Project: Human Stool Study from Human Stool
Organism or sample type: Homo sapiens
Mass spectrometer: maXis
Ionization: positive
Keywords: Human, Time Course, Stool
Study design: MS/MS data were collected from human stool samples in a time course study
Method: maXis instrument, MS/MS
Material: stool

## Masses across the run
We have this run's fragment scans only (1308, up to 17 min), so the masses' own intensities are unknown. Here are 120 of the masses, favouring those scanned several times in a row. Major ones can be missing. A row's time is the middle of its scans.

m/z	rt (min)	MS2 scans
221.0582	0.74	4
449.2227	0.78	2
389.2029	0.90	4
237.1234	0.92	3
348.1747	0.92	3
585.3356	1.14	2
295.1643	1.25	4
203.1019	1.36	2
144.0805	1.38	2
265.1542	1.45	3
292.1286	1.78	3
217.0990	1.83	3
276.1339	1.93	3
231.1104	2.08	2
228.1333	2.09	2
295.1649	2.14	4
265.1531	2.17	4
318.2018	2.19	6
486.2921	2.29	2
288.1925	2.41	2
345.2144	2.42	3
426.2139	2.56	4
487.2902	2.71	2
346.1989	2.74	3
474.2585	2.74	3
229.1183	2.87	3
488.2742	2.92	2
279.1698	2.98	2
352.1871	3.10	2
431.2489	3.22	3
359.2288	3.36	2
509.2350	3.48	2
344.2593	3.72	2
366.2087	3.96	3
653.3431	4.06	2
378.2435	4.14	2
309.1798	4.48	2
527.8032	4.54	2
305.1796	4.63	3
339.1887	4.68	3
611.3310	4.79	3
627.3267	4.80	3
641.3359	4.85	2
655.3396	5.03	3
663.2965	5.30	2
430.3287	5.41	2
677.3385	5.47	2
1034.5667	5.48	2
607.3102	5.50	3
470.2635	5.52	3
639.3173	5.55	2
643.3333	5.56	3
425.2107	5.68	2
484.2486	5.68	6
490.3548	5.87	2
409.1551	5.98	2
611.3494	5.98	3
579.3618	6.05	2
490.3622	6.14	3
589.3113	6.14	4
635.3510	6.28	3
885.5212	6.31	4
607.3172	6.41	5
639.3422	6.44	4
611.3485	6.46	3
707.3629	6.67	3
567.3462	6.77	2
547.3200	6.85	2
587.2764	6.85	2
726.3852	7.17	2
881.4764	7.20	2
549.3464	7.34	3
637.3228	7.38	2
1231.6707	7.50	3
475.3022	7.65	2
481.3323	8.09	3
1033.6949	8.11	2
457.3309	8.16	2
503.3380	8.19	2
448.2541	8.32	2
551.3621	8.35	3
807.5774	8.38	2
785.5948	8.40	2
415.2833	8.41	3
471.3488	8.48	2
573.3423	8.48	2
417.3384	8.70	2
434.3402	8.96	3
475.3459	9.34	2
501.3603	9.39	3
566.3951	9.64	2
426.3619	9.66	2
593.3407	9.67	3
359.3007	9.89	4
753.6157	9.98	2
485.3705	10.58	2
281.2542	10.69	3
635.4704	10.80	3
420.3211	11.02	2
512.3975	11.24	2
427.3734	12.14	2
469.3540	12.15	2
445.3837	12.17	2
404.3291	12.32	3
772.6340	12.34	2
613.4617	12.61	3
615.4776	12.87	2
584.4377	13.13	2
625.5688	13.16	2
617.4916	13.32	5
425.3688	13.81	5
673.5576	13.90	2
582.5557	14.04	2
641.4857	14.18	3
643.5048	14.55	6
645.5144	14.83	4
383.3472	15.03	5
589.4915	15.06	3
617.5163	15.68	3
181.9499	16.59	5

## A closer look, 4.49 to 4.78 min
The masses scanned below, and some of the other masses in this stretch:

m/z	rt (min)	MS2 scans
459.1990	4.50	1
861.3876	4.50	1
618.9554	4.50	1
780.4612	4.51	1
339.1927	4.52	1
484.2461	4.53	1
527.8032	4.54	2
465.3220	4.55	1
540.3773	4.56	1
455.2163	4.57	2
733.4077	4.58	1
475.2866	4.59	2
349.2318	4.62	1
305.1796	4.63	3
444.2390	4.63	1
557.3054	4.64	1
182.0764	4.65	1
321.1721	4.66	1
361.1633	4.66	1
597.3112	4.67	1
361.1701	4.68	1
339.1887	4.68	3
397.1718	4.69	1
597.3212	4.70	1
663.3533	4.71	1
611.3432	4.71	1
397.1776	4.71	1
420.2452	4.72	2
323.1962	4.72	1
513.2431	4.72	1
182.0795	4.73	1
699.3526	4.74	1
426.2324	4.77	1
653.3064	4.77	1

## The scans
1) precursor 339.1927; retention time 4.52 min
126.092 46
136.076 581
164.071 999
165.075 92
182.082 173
Ranked ion formulas (unconfirmed): C17H27N2O5+ 0.21. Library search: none.

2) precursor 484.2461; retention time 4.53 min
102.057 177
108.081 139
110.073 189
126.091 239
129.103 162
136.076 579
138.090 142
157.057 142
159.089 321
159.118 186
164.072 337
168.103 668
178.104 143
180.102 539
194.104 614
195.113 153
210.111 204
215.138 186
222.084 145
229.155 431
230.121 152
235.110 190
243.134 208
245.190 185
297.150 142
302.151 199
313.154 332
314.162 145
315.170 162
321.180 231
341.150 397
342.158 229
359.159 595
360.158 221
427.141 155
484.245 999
Tentative composition C26H34N3O6+. A better scan would help confirm this.
Peak formulas, by exact mass:
- m/z 108.081 C7H10N+
- m/z 126.091 C7H12NO+
- m/z 129.103 C6H13N2O+
- m/z 136.076 C8H10NO+
- m/z 159.118 C12H15+
- m/z 164.072 C9H10NO2+
- m/z 168.103 C9H14NO2+
- m/z 180.102 C10H14NO2+
- m/z 194.104 C7H16NO5+
- m/z 195.113 C10H15N2O2+
- m/z 210.111 C11H16NO3+
- m/z 215.138 C10H19N2O3+
- m/z 229.155 C11H21N2O3+
- m/z 243.134 C11H19N2O4+
- m/z 245.190 C17H25O+
- m/z 297.150 C19H21O3+ loss of C7H13N3O3
- m/z 313.154 C18H21N2O3+ loss of C8H13NO3
- m/z 314.162 C15H24NO6+ loss of C11H10N2
- m/z 315.170 C18H23N2O3+ loss of C8H11NO3
- m/z 321.180 C17H25N2O4+ loss of C9H9NO2
- m/z 359.159 C19H23N2O5+ loss of C7H11NO

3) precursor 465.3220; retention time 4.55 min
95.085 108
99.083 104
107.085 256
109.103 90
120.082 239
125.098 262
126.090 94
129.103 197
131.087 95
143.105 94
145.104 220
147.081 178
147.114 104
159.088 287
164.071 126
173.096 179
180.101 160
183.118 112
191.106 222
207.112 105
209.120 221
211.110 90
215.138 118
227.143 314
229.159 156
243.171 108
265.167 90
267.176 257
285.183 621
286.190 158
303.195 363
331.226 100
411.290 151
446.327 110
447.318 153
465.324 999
Losses from the precursor: 3 H2O to 411.290. Fragments with one fitting formula: 109.103 C8H13+. Formula: undetermined. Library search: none.

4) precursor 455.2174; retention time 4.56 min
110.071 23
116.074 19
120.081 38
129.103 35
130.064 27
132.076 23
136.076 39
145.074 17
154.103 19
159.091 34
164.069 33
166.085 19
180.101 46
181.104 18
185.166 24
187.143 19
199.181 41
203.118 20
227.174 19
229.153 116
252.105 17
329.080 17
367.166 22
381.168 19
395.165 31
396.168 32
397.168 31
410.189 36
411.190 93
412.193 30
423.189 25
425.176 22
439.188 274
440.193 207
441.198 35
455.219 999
Ranked ion formulas (unconfirmed): C25H31N2O6+ 0.22. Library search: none.

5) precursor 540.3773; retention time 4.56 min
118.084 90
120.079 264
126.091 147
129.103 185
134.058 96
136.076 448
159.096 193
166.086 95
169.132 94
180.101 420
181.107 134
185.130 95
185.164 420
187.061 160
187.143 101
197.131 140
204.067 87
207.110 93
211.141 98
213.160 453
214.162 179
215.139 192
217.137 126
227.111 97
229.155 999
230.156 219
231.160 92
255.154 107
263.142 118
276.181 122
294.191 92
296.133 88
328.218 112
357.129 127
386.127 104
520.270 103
Tentative composition C27H50N5O6+. This spectrum alone may not be enough to confirm it.
Structure candidates for C27H49N5O6 [M+H]+, most likely first:
- CCCCCCCCCCCC(=O)NC(CC(N)=O)C(=O)NC(CCC(N)=O)C(=O)NC(C=O)CC(C)C (0.30)
- other (0.70)
Peak formulas, by exact mass:
- m/z 126.091 C7H12NO+
- m/z 129.103 C6H13N2O+
- m/z 136.076 C8H10NO+
- m/z 166.086 C9H12NO2+
- m/z 180.101 C10H14NO2+
- m/z 185.130 C9H17N2O2+
- m/z 185.164 C10H21N2O+
- m/z 197.131 C15H17+
- m/z 204.067 C11H10NO3+
- m/z 207.110 C6H15N4O4+
- m/z 211.141 C6H19N4O4+
- m/z 213.160 C11H21N2O2+
- m/z 215.139 C10H19N2O3+
- m/z 229.155 C11H21N2O3+
- m/z 255.154 C9H23N2O6+
- m/z 296.133 C12H18N5O4+
- m/z 328.218 C11H30N5O6+

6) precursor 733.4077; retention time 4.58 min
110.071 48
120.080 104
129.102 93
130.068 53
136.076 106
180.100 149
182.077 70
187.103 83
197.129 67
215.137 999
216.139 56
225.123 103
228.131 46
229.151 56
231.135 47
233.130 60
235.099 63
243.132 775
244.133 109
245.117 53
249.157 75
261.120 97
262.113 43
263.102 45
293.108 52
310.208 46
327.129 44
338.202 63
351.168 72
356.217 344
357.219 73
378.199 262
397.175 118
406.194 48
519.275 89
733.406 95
Ion C36H57N6O10+, likely [M+H]+ of C36H56N6O10; structure open.
Peak formulas, by exact mass:
- m/z 110.071 C5H8N3+
- m/z 129.102 C6H13N2O+
- m/z 136.076 C8H10NO+
- m/z 182.077 C4H12N3O5+
- m/z 197.129 C10H17N2O2+
- m/z 225.123 C11H17N2O3+
- m/z 228.131 C5H18N5O5+
- m/z 261.120 C9H17N4O5+
- m/z 262.113 C8H16N5O5+
- m/z 310.208 C11H28N5O5+
- m/z 338.202 C12H28N5O6+
- m/z 733.406 precursor

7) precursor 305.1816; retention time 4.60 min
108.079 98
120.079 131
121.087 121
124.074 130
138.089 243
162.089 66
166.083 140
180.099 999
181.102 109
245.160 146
Losses from the precursor: C2H4O2 to 245.160. Ranked ion formulas (unconfirmed): C12H25N4O5+ 0.16. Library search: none.

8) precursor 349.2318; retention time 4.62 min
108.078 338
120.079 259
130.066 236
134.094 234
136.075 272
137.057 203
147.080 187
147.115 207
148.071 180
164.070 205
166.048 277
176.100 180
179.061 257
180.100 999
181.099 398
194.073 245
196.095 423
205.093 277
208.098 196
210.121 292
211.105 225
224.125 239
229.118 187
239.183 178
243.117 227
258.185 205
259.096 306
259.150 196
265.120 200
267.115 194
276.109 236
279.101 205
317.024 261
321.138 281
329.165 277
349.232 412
Ranked ion formulas (unconfirmed): C16H33N2O6+ 0.11. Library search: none.

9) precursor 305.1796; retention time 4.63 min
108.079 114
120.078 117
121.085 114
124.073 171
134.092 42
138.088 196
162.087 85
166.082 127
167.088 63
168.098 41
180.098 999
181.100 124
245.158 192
Losses from the precursor: C2H4O2 to 245.158. Fragments with one fitting formula: 121.085 C5H13O3+. Formula: undetermined. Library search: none.

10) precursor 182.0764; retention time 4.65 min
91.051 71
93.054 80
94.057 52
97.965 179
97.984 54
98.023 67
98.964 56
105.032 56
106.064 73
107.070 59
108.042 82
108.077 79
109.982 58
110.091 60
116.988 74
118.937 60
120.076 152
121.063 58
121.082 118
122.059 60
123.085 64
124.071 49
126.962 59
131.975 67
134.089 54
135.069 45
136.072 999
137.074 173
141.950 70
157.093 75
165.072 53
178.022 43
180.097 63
Losses from the precursor: CH2O2 to 136.072. Fragments with one fitting formula: 107.070 C4H11O3+, 93.054 C3H9O3+. Formula: undetermined. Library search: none.

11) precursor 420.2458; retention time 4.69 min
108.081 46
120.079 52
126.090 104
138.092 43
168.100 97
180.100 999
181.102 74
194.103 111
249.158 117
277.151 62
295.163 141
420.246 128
Tentative composition C22H34N3O5+. A better scan would help confirm this.
Peak formulas, by exact mass:
- m/z 108.081 C7H10N+
- m/z 126.090 C7H12NO+
- m/z 138.092 C8H12NO+
- m/z 168.100 C4H14N3O4+
- m/z 194.103 C7H16NO5+
- m/z 295.163 C15H23N2O4+ loss of C7H11NO
- m/z 420.246 precursor

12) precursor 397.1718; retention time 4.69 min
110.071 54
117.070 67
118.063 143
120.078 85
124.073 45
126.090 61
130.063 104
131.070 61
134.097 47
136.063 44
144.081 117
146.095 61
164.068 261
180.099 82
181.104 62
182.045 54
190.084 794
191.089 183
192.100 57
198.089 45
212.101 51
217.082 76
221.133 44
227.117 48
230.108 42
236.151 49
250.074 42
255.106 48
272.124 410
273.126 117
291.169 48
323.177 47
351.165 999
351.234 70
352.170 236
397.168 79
The ion is C22H25N2O5+.

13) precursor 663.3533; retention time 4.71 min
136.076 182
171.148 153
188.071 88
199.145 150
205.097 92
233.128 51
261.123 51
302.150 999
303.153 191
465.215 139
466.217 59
Likely Tynorphin, CC(C)C(N)C(=O)NC(C(=O)NC(Cc1ccc(O)cc1)C(=O)N1CCCC1C(=O)NC(Cc1c[nH]c2ccccc12)C(=O)O)C(C)C or a close isomer (C35H46N6O7, [M+H]+). Class: Polypeptides.
Peak formulas, by exact mass:
- m/z 136.076 C8H10NO+
- m/z 171.148 C9H19N2O+
- m/z 188.071 C11H10NO2+
- m/z 199.145 C10H19N2O2+
- m/z 205.097 C11H13N2O2+
- m/z 233.128 C13H17N2O2+
- m/z 302.150 C16H20N3O3+
- m/z 465.215 C25H29N4O5+ loss of C10H18N2O2

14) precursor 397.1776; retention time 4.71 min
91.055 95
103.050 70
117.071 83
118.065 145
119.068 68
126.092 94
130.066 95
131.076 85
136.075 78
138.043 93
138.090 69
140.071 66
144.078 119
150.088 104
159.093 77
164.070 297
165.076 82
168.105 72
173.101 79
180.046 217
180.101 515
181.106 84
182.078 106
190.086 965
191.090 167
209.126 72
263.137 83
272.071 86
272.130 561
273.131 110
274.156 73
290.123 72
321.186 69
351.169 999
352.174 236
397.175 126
Likely Benazeprilat, O=C(O)CN1C(=O)C(NC(CCc2ccccc2)C(=O)O)CCc2ccccc21 or a close isomer (C22H24N2O5, [M+H]+). Class: Carboxylic acids and derivatives.
Peak formulas, by exact mass:
- m/z 91.055 C7H7+
- m/z 103.050 C3H7N2O2+
- m/z 117.071 C9H9+
- m/z 118.065 C8H8N+
- m/z 126.092 C7H12NO+
- m/z 130.066 C9H8N+
- m/z 136.075 C8H10NO+
- m/z 138.090 C8H12NO+
- m/z 140.071 C7H10NO2+
- m/z 159.093 C10H11N2+
- m/z 164.070 C9H10NO2+
- m/z 180.101 C10H14NO2+
- m/z 190.086 C11H12NO2+
- m/z 263.137 C14H19N2O3+ loss of C8H6O2
- m/z 272.130 C16H18NO3+ loss of C6H7NO2
- m/z 351.169 C21H23N2O3+ loss of CH2O2
- m/z 397.175 precursor

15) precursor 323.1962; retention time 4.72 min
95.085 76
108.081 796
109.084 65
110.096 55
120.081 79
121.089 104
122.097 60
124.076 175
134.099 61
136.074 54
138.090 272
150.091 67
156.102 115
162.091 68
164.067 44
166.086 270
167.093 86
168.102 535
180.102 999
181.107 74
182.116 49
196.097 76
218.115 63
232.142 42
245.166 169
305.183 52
Tentative composition C17H27N2O4+.
Peak formulas, by exact mass:
- m/z 95.085 C7H11+
- m/z 108.081 C7H10N+
- m/z 110.096 C7H12N+
- m/z 122.097 C8H12N+
- m/z 124.076 C7H10NO+ loss of C10H17NO3
- m/z 136.074 C8H10NO+ loss of C9H17NO3
- m/z 138.090 C8H12NO+ loss of C9H15NO3
- m/z 150.091 C9H12NO+ loss of C8H15NO3
- m/z 156.102 C8H14NO2+ loss of C9H13NO2
- m/z 162.091 C10H12NO+ loss of C7H15NO3
- m/z 166.086 C9H12NO2+ loss of C8H15NO2
- m/z 168.102 C9H14NO2+ loss of C8H13NO2
- m/z 180.102 C10H14NO2+ loss of C7H13NO2
- m/z 182.116 C10H16NO2+ loss of C7H11NO2
- m/z 196.097 C10H14NO3+ loss of C7H13NO
- m/z 218.115 C13H16NO2+ loss of C4H11NO2
- m/z 245.166 C15H21N2O+ loss of C2H6O3
- m/z 305.183 C17H25N2O3+ loss of H2O

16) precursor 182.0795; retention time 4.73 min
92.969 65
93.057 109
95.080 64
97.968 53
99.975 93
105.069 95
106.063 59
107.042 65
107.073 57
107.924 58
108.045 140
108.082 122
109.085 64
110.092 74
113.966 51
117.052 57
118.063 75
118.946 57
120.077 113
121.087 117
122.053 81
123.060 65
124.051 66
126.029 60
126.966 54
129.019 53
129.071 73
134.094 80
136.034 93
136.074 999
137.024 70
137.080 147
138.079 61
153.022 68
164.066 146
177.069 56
The ion is C9H12NO3+. A better scan would help confirm this.

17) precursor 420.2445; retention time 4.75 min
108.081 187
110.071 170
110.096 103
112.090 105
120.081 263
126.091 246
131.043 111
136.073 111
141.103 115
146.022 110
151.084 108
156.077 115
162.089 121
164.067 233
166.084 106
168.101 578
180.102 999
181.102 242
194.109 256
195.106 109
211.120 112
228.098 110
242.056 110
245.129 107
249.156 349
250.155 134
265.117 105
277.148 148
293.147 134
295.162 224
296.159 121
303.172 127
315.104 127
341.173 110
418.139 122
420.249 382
Tentative composition C22H34N3O5+. A better scan would help confirm this.
Peak formulas, by exact mass:
- m/z 108.081 C7H10N+
- m/z 110.071 C5H8N3+
- m/z 110.096 C7H12N+
- m/z 126.091 C7H12NO+
- m/z 141.103 C7H13N2O+
- m/z 156.077 C6H10N3O2+
- m/z 164.067 C4H10N3O4+
- m/z 168.101 C9H14NO2+
- m/z 180.102 C10H14NO2+
- m/z 228.098 C9H14N3O4+ loss of C13H20O
- m/z 245.129 C14H17N2O2+ loss of C8H17NO3
- m/z 250.155 C13H20N3O2+ loss of C9H14O3
- m/z 265.117 C13H17N2O4+ loss of C9H17NO
- m/z 293.147 C15H21N2O4+ loss of C7H13NO
- m/z 295.162 C15H23N2O4+ loss of C7H11NO
- m/z 296.159 C14H22N3O4+ loss of C8H12O
- m/z 303.172 C17H23N2O3+ loss of C5H11NO2
- m/z 341.173 C21H25O4+
- m/z 420.249 precursor

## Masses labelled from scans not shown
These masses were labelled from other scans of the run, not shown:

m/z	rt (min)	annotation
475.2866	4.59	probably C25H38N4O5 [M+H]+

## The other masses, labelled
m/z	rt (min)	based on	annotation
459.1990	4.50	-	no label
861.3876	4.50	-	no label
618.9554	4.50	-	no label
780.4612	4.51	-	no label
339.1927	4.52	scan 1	no label
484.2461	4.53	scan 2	tentatively C26H34N3O6+
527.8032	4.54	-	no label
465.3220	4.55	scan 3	no label
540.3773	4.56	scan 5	tentatively C27H50N5O6+
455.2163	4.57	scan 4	no label
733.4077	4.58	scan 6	probably C36H56N6O10 [M+H]+
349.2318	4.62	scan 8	no label
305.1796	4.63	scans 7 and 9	no label
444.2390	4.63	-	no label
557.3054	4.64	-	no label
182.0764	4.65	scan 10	no label
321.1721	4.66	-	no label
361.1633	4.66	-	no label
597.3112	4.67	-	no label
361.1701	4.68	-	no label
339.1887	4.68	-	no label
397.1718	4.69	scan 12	probably C22H25N2O5+
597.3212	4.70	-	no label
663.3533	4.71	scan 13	likely Tynorphin or an isomer, C35H46N6O7 [M+H]+
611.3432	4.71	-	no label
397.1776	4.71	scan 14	likely Benazeprilat or an isomer, C22H24N2O5 [M+H]+
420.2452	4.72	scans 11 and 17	tentatively C22H34N3O5+
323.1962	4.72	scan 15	tentatively C17H27N2O4+
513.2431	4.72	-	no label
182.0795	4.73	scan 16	probably C9H12NO3+
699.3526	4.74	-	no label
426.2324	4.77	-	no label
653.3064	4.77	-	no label